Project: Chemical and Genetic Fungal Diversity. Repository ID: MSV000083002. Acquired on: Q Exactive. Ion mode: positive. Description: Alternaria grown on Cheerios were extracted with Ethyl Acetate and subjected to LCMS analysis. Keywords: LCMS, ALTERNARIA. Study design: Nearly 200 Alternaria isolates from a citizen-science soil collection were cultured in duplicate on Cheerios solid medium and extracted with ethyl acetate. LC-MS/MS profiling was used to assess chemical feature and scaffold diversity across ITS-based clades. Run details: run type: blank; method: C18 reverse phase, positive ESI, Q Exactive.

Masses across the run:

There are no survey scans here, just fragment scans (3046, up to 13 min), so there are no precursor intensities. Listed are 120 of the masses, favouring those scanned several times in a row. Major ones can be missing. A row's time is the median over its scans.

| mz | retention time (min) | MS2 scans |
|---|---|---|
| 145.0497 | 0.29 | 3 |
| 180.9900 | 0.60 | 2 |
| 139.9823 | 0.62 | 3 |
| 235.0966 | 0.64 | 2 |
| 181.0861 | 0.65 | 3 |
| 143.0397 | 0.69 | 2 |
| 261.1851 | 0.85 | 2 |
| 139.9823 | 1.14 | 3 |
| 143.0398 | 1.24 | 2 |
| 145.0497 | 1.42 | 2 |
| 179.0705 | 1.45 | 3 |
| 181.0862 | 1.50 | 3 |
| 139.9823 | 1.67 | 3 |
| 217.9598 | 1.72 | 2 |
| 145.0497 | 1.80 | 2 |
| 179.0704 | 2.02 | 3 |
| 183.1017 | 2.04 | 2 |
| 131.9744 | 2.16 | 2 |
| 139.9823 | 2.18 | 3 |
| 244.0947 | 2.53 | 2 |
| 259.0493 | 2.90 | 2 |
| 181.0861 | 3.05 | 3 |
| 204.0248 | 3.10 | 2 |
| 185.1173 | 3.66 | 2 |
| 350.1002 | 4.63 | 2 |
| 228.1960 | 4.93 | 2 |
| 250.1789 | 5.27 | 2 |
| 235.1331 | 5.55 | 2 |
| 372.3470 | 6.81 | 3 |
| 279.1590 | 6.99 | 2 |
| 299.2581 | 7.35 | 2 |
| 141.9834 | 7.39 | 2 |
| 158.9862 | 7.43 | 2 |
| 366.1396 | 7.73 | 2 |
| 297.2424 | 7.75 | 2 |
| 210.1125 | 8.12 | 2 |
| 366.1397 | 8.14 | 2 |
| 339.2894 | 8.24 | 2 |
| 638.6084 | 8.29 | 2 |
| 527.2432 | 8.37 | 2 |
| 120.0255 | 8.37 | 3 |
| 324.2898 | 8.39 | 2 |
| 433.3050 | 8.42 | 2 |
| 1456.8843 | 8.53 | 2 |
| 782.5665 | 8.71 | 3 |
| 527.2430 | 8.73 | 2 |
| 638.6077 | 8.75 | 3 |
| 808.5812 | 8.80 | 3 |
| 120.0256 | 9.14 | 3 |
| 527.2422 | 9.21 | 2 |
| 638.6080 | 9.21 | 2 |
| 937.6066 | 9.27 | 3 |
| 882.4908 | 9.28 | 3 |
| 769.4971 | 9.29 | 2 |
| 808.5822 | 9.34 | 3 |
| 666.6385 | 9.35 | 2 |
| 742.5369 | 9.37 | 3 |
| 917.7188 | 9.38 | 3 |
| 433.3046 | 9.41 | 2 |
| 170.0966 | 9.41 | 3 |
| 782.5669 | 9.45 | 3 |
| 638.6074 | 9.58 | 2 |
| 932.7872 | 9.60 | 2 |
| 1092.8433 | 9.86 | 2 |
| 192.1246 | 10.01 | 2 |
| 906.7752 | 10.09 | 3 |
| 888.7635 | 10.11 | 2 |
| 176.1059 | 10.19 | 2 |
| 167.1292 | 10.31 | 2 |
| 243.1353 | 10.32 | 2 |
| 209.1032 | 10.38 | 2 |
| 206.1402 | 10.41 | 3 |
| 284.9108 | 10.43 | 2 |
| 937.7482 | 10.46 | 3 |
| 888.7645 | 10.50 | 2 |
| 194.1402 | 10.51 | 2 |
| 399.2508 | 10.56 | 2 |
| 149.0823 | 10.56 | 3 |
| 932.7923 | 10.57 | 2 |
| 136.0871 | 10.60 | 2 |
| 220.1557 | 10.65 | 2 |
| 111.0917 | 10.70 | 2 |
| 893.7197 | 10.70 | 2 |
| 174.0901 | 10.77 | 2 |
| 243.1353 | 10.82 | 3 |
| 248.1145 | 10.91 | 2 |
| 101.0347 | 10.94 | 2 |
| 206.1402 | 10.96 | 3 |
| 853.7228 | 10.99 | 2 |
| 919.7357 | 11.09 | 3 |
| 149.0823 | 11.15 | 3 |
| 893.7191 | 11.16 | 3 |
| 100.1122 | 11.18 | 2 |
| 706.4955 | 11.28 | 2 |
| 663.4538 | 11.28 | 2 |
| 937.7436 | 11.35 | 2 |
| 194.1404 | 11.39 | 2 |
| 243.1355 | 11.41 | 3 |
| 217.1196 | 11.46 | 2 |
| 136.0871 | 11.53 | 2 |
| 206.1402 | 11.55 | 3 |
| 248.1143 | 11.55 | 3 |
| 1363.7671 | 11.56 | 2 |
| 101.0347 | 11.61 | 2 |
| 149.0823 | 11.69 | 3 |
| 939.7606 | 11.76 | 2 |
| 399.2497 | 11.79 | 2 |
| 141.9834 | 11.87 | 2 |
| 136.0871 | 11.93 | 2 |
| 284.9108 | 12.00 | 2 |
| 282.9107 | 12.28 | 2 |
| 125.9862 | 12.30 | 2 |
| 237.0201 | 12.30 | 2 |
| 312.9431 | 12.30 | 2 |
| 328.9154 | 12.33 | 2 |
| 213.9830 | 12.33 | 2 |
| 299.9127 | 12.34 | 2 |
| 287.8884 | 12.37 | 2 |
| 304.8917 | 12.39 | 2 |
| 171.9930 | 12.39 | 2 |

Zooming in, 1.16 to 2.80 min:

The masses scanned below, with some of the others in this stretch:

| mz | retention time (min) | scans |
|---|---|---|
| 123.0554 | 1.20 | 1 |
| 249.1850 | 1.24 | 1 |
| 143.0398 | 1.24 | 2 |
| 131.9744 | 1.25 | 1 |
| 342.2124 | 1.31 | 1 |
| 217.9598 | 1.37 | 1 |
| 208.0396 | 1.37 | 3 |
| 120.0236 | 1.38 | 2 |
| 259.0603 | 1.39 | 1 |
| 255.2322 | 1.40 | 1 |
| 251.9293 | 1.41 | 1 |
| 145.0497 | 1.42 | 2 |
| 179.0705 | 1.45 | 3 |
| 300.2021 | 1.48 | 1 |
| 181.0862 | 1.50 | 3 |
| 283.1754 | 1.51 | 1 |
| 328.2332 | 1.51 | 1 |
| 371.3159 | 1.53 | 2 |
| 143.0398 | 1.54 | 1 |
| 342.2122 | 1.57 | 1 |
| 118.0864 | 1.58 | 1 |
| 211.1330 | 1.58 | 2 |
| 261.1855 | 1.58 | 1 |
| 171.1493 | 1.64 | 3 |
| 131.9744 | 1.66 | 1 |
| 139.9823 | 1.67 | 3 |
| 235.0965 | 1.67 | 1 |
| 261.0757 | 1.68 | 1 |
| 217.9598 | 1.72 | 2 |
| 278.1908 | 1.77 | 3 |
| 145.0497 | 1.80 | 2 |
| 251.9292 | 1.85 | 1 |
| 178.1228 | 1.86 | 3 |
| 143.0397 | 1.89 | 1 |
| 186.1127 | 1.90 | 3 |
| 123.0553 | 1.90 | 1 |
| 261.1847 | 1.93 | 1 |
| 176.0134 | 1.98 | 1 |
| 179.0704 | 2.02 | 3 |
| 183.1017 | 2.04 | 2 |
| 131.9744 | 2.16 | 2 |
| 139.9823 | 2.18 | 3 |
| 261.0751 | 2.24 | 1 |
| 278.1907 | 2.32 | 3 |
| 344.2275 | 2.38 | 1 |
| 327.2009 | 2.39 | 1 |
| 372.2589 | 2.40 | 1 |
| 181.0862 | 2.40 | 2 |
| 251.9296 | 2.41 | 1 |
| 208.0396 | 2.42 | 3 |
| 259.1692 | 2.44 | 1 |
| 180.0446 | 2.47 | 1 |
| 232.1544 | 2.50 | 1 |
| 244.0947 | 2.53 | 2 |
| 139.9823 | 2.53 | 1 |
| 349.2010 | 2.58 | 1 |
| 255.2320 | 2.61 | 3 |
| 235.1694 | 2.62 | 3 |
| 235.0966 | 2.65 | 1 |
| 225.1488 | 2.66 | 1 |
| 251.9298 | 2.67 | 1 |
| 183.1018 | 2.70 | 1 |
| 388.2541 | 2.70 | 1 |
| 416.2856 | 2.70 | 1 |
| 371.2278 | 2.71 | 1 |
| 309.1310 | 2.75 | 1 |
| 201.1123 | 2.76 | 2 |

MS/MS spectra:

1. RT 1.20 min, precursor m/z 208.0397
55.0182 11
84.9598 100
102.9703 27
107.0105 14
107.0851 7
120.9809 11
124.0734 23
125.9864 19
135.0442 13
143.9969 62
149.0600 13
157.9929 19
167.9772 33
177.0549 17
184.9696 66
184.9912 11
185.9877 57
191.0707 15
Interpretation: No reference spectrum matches. No formula scored well. Small ions: 55.0182 C3H3O+.

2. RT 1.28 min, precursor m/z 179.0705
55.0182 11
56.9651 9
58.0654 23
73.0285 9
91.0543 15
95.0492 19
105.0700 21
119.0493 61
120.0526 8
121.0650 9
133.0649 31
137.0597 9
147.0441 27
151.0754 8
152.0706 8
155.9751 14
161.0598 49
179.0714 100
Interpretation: Likely formula C10H10O3 ([M+H]+, ion C10H11O3+). Estimated probability 0.85.
Annotated peaks: 55.0182: C3H3O+ (C7H8O2 lost); 73.0285: C3H5O2+ (C7H6O lost); 91.0543: C7H7+ (C3H4O3 lost); 95.0492: C6H7O+ (C4H4O2 lost); 105.0700: C8H9+ (C2H2O3 lost); 119.0493: C8H7O+ (C2H4O2 lost); 121.0650: C8H9O+ (C2H2O2 lost); 133.0649: C9H9O+ (CH2O2 lost); 137.0597: C8H9O2+ (C2H2O lost); 147.0441: C9H7O2+ (CH4O lost); 151.0754: C9H11O2+ (CO lost); 161.0598: C10H9O2+ (H2O lost); 179.0714: precursor
Chance of each structure for C10H10O3 [M+H]+: Coniferyl aldehyde, COc1cc(C=CC=O)ccc1O: 0.46; methyl 3-phenyloxirane-2-carboxylate, COC(=O)C1OC1c1ccccc1: 0.03; none of these: 0.51

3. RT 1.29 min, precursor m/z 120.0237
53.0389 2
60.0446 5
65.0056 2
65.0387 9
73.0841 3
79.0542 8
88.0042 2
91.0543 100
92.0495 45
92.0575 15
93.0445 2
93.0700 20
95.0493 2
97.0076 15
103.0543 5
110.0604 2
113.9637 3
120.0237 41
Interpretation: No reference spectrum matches. No formula scored well.

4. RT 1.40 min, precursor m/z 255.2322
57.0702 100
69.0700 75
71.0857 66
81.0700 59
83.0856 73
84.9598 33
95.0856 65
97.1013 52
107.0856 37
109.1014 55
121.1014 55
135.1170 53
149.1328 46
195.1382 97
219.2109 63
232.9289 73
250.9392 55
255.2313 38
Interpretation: The ion is C16H31O2+. Estimated probability 1.00. Class: Fatty Acyls.
Annotated peaks: 57.0702: C4H9+ (C12H22O2 lost); 69.0700: C5H9+ (C11H22O2 lost); 71.0857: C5H11+ (C11H20O2 lost); 81.0700: C6H9+ (C10H22O2 lost); 83.0856: C6H11+ (C10H20O2 lost); 95.0856: C7H11+ (C9H20O2 lost); 97.1013: C7H13+ (C9H18O2 lost); 107.0856: C8H11+; 109.1014: C8H13+ (C8H18O2 lost); 121.1014: C9H13+; 135.1170: C10H15+; 219.2109: C16H27+ (2 H2O lost); 255.2313: precursor

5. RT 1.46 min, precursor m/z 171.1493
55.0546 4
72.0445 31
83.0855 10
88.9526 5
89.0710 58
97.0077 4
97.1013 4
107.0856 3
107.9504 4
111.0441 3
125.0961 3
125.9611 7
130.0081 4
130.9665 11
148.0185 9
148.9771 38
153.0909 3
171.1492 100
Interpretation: The ion is C9H19N2O+. Estimated probability 0.96.
Annotated peaks: 55.0546: C4H7+ (C5H12N2O lost); 72.0445: C3H6NO+ (C6H13N lost); 83.0855: C6H11+ (C3H8N2O lost); 89.0710: C3H9N2O+ (C6H10 lost); 97.1013: C7H13+ (C2H6N2O lost); 107.0856: C8H11+; 125.0961: C8H13O+ (CH6N2 lost); 171.1492: precursor
Chance of each structure for C9H18N2O [M+H]+: 3-Cyclohexyl-1,1-dimethylurea, CN(C)C(=O)NC1CCCCC1: 0.18; none of these: 0.82

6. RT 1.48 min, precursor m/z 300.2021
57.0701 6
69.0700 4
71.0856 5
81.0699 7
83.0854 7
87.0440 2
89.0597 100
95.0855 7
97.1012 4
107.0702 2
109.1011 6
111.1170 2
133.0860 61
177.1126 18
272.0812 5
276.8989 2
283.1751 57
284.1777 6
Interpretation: C12H26O7, seen as [M+NH4]+; assigned to Hexaethylene glycol, OCCOCCOCCOCCOCCOCCO. Estimated probability 0.91. Class: Organooxygen compounds.
Annotated peaks: 57.0701: C4H9+; 69.0700: C5H9+; 71.0856: C5H11+; 81.0699: C6H9+; 83.0854: C6H11+; 89.0597: C4H9O2+ from *CCOCCO; 95.0855: C7H11+; 97.1012: C7H13+; 109.1011: C8H13+; 133.0860: C6H13O3+ from *CCOCCOCCO; 283.1751: C12H27O7+ (NH3 lost)
Chance of each structure for C12H26O7 [M+NH4]+: Hexaethylene glycol, OCCOCCOCCOCCOCCOCCO: 0.91; none of these: 0.09

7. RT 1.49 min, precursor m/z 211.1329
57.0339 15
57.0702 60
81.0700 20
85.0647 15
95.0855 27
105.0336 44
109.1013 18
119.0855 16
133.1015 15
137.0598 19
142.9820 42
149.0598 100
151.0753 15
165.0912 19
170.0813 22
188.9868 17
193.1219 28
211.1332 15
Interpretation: The ion is best explained as C12H19O3+.
Annotated peaks: 57.0339: C3H5O+ (C9H14O2 lost); 57.0702: C4H9+ (C8H10O3 lost); 81.0700: C6H9+ (C6H10O3 lost); 85.0647: C5H9O+ (C7H10O2 lost); 95.0855: C7H11+ (C5H8O3 lost); 105.0336: C7H5O+; 109.1013: C8H13+ (C4H6O3 lost); 119.0855: C9H11+ (C3H8O3 lost); 133.1015: C10H13+ (C2H6O3 lost); 137.0598: C8H9O2+ (C4H10O lost); 149.0598: C9H9O2+; 151.0753: C9H11O2+ (C3H8O lost); 165.0912: C10H13O2+ (C2H6O lost); 193.1219: C12H17O2+ (H2O lost); 211.1332: precursor

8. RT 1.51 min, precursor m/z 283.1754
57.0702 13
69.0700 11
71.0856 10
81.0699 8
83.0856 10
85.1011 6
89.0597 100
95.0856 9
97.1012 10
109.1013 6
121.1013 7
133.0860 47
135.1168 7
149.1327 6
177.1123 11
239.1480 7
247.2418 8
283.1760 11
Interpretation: Elutes with scan 6, and together they fit one molecule, C12H26O7, as [M+NH4]+ there and [M+H]+ here. C12H26O7, seen as [M+H]+; assigned to Hexaethylene glycol, OCCOCCOCCOCCOCCOCCO. Estimated probability 0.92.
Annotated peaks: 57.0702: C4H9+; 69.0700: C5H9+; 71.0856: C5H11+; 81.0699: C6H9+; 83.0856: C6H11+; 85.1011: C6H13+ (C6H14O7 lost); 89.0597: C4H9O2+ from *CCOCCO; 95.0856: C7H11+; 97.1012: C7H13+; 109.1013: C8H13+; 121.1013: C9H13+; 133.0860: C6H13O3+ from *CCOCCOCCO; 135.1168: C10H15+; 149.1327: C11H17+; 177.1123: C8H17O4+ from *CCOCCOCCOCCO; 283.1760: precursor
Chance of each structure for C12H26O7 [M+H]+: Hexaethylene glycol, OCCOCCOCCOCCOCCOCCO: 0.92; none of these: 0.08

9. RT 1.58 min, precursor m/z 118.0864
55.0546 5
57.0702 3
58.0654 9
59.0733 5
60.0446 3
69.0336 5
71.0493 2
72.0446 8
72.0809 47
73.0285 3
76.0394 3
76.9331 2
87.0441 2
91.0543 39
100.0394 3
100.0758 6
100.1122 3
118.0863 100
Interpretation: The ion is C5H12NO2+. Estimated probability 1.00.
Annotated peaks: 55.0546: C4H7+ (CH5NO2 lost); 57.0702: C4H9+ (CH3NO2 lost); 58.0654: C3H8N+ (C2H4O2 lost); 60.0446: C2H6NO+ (C3H6O lost); 69.0336: C4H5O+; 71.0493: C4H7O+ (CH5NO lost); 72.0446: C3H6NO+ (C2H6O lost); 72.0809: C4H10N+ (CH2O2 lost); 73.0285: C3H5O2+ (C2H7N lost); 76.0394: C2H6NO2+ (C3H6 lost); 87.0441: C4H7O2+ (CH5N lost); 100.0758: C5H10NO+ (H2O lost); 118.0863: precursor

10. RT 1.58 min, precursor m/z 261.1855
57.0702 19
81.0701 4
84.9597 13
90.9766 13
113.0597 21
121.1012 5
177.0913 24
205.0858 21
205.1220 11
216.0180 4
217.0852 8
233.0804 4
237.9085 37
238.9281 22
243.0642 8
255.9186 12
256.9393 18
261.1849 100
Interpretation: Best ion formula, uncertain: C17H25O2+. This scan alone may not settle the call.

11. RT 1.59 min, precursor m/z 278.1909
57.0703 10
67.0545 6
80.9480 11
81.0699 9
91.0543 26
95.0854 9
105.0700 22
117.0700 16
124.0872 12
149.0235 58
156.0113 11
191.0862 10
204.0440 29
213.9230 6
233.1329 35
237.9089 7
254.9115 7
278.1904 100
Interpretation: The ion is C20H24N+. Estimated probability 0.97. Class: Dibenzocycloheptenes.
Annotated peaks: 57.0703: C4H9+; 67.0545: C5H7+; 81.0699: C6H9+ (C14H15N lost); 91.0543: C7H7+ (C13H17N lost); 95.0854: C7H11+ (C13H13N lost); 105.0700: C8H9+ (C12H15N lost); 117.0700: C9H9+ (C11H15N lost); 191.0862: C15H11+ (C5H13N lost); 233.1329: C18H17+ (C2H7N lost); 278.1904: precursor

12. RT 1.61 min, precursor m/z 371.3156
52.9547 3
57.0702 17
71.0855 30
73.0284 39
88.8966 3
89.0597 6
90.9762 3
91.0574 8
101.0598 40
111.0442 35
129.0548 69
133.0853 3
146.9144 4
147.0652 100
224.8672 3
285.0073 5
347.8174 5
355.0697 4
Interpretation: C22H42O4, [M+H]+: Di(2-ethylhexyl) adipate or an isomer (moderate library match). CCCCC(CC)COC(=O)CCCCC(=O)OCC(CC)CCCC. Belongs to Fatty Acyls.
Annotated peaks: 57.0702: C4H9+; 71.0855: C5H11+; 101.0598: C5H9O2+; 111.0442: C6H7O2+; 129.0548: C6H9O3+; 147.0652: C6H11O4+

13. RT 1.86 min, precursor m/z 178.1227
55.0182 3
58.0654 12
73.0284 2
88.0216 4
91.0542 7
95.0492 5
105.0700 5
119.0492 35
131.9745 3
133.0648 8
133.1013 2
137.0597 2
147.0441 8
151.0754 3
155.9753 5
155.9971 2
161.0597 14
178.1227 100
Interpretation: The ion is C11H16NO+. May be an in-source fragment. Estimated probability 0.96.
Annotated peaks: 55.0182: C3H3O+ (C8H13N lost); 58.0654: C3H8N+ (C8H8O lost); 91.0542: C7H7+ (C4H9NO lost); 95.0492: C6H7O+ (C5H9N lost); 105.0700: C8H9+ (C3H7NO lost); 119.0492: C8H7O+ (C3H9N lost); 133.0648: C9H9O+ (C2H7N lost); 133.1013: C10H13+ (CH3NO lost); 178.1227: precursor

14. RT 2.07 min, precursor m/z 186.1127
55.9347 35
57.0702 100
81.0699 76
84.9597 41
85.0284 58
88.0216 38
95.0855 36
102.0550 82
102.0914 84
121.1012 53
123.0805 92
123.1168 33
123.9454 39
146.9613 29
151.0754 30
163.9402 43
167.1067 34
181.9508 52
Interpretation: The ion is C9H16NO3+. Estimated probability 0.93.
Annotated peaks: 57.0702: C4H9+ (C5H7NO3 lost); 81.0699: C6H9+ (C3H7NO3 lost); 85.0284: C4H5O2+ (C5H11NO lost); 95.0855: C7H11+ (C2H5NO3 lost); 123.0805: C8H11O+ (CH5NO2 lost); 151.0754: C9H11O2+ (H2O + NH3 lost)

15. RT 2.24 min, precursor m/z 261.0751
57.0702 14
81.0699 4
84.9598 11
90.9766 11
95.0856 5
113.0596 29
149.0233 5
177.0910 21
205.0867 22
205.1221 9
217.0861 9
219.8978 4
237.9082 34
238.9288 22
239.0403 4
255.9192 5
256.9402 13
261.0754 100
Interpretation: The ion is C14H13O5+. This scan alone may not settle the call.

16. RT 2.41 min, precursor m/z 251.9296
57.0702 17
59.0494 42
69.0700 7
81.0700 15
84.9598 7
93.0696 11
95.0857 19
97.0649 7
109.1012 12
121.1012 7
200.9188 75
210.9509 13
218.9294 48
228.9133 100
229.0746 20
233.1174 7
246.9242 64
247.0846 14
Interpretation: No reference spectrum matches. No formula scored well.

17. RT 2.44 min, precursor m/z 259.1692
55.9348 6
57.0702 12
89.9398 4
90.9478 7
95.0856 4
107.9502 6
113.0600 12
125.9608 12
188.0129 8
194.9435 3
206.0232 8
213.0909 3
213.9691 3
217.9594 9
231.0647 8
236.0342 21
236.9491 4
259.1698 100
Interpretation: Best ion formula, uncertain: C17H23O2+.

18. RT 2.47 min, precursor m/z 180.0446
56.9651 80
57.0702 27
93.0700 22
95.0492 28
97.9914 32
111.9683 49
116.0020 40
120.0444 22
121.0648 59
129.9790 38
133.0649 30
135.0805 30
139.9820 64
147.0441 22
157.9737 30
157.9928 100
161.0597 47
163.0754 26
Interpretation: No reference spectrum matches. No formula scored well.

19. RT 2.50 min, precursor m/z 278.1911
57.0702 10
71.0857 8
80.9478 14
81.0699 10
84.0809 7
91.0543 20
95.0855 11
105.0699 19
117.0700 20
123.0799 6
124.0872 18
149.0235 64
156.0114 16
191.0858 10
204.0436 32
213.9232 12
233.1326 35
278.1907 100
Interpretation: The ion is C20H24N+.

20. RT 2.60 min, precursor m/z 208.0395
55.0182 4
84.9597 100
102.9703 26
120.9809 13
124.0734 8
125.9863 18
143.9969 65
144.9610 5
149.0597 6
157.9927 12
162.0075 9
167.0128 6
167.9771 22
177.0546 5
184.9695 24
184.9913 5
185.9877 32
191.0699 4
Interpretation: Likely calcium adduct ion: CaC7H10N3O2+. Estimated probability 0.63.

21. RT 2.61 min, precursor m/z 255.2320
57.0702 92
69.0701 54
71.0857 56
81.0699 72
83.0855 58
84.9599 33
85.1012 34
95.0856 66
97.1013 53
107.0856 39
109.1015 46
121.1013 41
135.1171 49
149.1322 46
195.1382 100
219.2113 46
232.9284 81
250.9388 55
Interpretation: The ion is C16H31O2+. Estimated probability 1.00.
Annotated peaks: 57.0702: C4H9+ (C12H22O2 lost); 69.0701: C5H9+ (C11H22O2 lost); 71.0857: C5H11+ (C11H20O2 lost); 81.0699: C6H9+ (C10H22O2 lost); 83.0855: C6H11+ (C10H20O2 lost); 85.1012: C6H13+ (C10H18O2 lost); 95.0856: C7H11+ (C9H20O2 lost); 97.1013: C7H13+ (C9H18O2 lost); 107.0856: C8H11+; 109.1015: C8H13+ (C8H18O2 lost); 121.1013: C9H13+; 135.1171: C10H15+; 219.2113: C16H27+ (2 H2O lost)

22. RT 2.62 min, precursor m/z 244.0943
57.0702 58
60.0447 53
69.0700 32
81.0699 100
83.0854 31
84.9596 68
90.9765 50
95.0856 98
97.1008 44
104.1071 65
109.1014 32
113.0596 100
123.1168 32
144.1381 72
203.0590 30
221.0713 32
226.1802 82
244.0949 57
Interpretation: Likely formula C12H15NO3 ([M+Na]+, ion C12H15NNaO3+). This scan alone may not settle the call. Estimated probability 0.74.
Annotated peaks: 57.0702: C4H9+ (C8H6NNaO3 lost); 60.0447: C2H6NO+ (C10H9NaO2 lost); 69.0700: C5H9+ (C7H6NNaO3 lost); 81.0699: C6H9+ (C6H6NNaO3 lost); 83.0854: C6H11+ (C6H4NNaO3 lost); 95.0856: C7H11+ (C5H4NNaO3 lost); 97.1008: C7H13+ (C5H2NNaO3 lost); 109.1014: C8H13+ (C4H2NNaO3 lost); 113.0596: C6H9O2+ (C6H6NNaO lost); 123.1168: C9H15+ (C3NNaO3 lost); 244.0949: precursor

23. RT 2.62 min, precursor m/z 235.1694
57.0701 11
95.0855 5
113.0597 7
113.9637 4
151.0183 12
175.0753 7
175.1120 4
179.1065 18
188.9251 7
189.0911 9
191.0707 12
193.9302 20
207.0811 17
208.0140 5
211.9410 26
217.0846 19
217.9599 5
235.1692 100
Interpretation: The ion is C15H23O2+. This scan alone may not settle the call.

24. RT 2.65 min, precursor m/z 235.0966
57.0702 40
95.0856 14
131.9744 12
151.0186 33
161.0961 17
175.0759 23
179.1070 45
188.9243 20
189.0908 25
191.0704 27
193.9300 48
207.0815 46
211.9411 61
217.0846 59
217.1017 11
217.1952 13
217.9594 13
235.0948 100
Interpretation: The ion is C13H15O4+.

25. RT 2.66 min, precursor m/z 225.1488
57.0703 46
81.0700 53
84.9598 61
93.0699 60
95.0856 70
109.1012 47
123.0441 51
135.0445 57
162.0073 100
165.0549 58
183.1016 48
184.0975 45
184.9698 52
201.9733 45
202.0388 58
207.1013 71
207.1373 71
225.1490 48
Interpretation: Likely formula C13H20O3 ([M+H]+, ion C13H21O3+). Estimated probability 0.77.
Annotated peaks: 57.0703: C4H9+ (C9H12O3 lost); 81.0700: C6H9+ (C7H12O3 lost); 93.0699: C7H9+ (C6H12O3 lost); 95.0856: C7H11+ (C6H10O3 lost); 109.1012: C8H13+ (C5H8O3 lost); 123.0441: C7H7O2+ (C6H14O lost); 183.1016: C10H15O3+ (C3H6 lost); 207.1373: C13H19O2+ (H2O lost); 225.1490: precursor

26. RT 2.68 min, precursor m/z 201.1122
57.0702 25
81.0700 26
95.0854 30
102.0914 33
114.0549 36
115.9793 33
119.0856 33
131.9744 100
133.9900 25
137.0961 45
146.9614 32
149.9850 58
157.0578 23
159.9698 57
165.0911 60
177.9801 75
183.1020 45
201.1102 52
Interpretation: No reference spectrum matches. No formula scored well. Neutral losses: H2O to 183.1020, 2 H2O to 165.0911, CH2O2 + H2O to 137.0961. Small ions: 137.0961 C9H13O+, 95.0854 C7H11+, 81.0700 C6H9+, 57.0702 C4H9+.

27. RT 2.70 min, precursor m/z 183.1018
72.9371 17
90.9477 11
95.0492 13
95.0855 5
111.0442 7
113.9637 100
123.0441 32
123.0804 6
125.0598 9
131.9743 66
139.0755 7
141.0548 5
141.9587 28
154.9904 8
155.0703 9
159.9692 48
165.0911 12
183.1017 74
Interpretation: Likely formula C10H14O3 ([M+H]+, ion C10H15O3+). Much of the strong signal is not assigned to this ion.

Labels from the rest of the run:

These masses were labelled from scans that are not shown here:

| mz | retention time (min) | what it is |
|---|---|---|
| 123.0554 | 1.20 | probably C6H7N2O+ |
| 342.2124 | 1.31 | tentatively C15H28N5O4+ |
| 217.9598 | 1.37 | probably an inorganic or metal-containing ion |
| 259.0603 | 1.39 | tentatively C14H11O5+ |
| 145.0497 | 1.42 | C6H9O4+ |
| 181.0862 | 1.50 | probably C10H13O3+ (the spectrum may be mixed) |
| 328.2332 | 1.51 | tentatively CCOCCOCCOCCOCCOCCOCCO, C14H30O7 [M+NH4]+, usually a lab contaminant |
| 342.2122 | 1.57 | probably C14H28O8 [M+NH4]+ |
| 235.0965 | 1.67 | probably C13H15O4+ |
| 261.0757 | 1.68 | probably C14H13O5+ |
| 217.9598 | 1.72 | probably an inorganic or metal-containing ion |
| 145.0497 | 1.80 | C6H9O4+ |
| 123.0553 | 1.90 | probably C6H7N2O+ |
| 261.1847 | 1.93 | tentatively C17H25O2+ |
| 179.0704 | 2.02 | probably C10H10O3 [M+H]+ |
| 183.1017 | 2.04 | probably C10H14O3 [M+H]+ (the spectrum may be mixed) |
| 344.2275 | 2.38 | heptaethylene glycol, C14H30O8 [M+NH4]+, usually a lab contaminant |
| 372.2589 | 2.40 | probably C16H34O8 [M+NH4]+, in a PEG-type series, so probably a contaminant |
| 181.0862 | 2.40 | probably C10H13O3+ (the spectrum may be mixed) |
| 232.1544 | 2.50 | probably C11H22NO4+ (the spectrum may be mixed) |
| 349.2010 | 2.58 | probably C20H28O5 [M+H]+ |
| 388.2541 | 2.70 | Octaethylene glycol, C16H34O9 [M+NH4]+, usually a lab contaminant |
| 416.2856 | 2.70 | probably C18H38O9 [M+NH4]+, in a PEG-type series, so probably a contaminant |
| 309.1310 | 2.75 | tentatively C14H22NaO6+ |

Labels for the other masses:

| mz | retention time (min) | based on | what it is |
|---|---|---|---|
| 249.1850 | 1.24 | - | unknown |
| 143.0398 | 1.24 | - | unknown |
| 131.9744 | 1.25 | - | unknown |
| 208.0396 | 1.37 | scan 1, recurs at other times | unknown (perhaps background, or a peak's tail) |
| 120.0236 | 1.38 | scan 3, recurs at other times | unknown (perhaps background, or a peak's tail) |
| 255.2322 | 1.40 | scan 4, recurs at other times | C16H31O2+ (perhaps background, or a peak's tail) |
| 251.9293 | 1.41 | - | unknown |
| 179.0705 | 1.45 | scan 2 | probably C10H10O3 [M+H]+ |
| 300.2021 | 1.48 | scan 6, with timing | probably [M+NH4]+ of the molecule that gives 283.1754 (Hexaethylene glycol), usually a lab contaminant |
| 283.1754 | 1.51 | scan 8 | Hexaethylene glycol, C12H26O7 [M+H]+, usually a lab contaminant |
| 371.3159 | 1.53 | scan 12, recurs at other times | tentatively Di(2-ethylhexyl) adipate or an isomer, C22H42O4 [M+H]+, usually a lab contaminant (perhaps background, or a peak's tail) |
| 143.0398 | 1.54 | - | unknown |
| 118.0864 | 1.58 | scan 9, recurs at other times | C5H12NO2+ (perhaps background, or a peak's tail) |
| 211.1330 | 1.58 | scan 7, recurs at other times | C12H19O3+ (perhaps background, or a peak's tail) |
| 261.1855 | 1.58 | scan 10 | tentatively C17H25O2+ |
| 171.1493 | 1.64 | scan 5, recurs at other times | C9H19N2O+ (perhaps background, or a peak's tail) |
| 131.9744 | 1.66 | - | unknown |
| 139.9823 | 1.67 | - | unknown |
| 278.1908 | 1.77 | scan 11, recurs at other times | C20H24N+ (perhaps background, or a peak's tail) |
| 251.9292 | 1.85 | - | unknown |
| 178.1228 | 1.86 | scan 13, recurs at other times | C11H16NO+ (perhaps background, or a peak's tail) |
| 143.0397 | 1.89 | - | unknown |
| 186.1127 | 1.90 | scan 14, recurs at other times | C9H16NO3+ (perhaps background, or a peak's tail) |
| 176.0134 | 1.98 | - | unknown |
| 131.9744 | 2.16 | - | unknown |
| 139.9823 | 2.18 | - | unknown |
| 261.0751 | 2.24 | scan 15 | probably C14H13O5+ |
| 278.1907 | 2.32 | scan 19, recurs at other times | probably C20H24N+ (perhaps background, or a peak's tail) |
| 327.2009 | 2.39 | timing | probably [M+H]+ of the molecule that gives 344.2275 (heptaethylene glycol), usually a lab contaminant |
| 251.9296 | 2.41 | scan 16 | unknown |
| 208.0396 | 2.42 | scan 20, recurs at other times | probably a calcium adduct ion (perhaps background, or a peak's tail) |
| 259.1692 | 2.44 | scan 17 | tentatively C17H23O2+ |
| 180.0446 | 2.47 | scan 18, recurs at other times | unknown (perhaps background, or a peak's tail) |
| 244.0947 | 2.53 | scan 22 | probably C12H15NO3 [M+Na]+ |
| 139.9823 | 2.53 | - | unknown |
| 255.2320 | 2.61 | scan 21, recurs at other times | C16H31O2+ (perhaps background, or a peak's tail) |
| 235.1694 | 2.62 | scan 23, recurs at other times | probably C15H23O2+ (perhaps background, or a peak's tail) |
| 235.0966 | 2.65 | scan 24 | probably C13H15O4+ |
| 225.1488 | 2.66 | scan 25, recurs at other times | probably C13H20O3 [M+H]+ (perhaps background, or a peak's tail) |
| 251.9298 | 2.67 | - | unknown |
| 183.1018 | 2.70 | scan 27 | probably C10H14O3 [M+H]+ (the spectrum may be mixed) |
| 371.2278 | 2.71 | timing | probably [M+H]+ of the molecule that gives 388.2541 (Octaethylene glycol), usually a lab contaminant |
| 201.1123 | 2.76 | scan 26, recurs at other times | unknown (perhaps background, or a peak's tail) |

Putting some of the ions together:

- At 1.51 min, 2 masses probably come from one molecule, Hexaethylene glycol (C12H26O7), usually a lab contaminant: 283.1754 [M+H]+ and 300.2021 [M+NH4]+.
- At 2.38 min, 2 masses probably come from one molecule, heptaethylene glycol (C14H30O8), usually a lab contaminant: 344.2275 [M+NH4]+ and 327.2009 [M+H]+.
- At 2.70 min, 2 masses probably come from one molecule, Octaethylene glycol (C16H34O9), usually a lab contaminant: 388.2541 [M+NH4]+ and 371.2278 [M+H]+.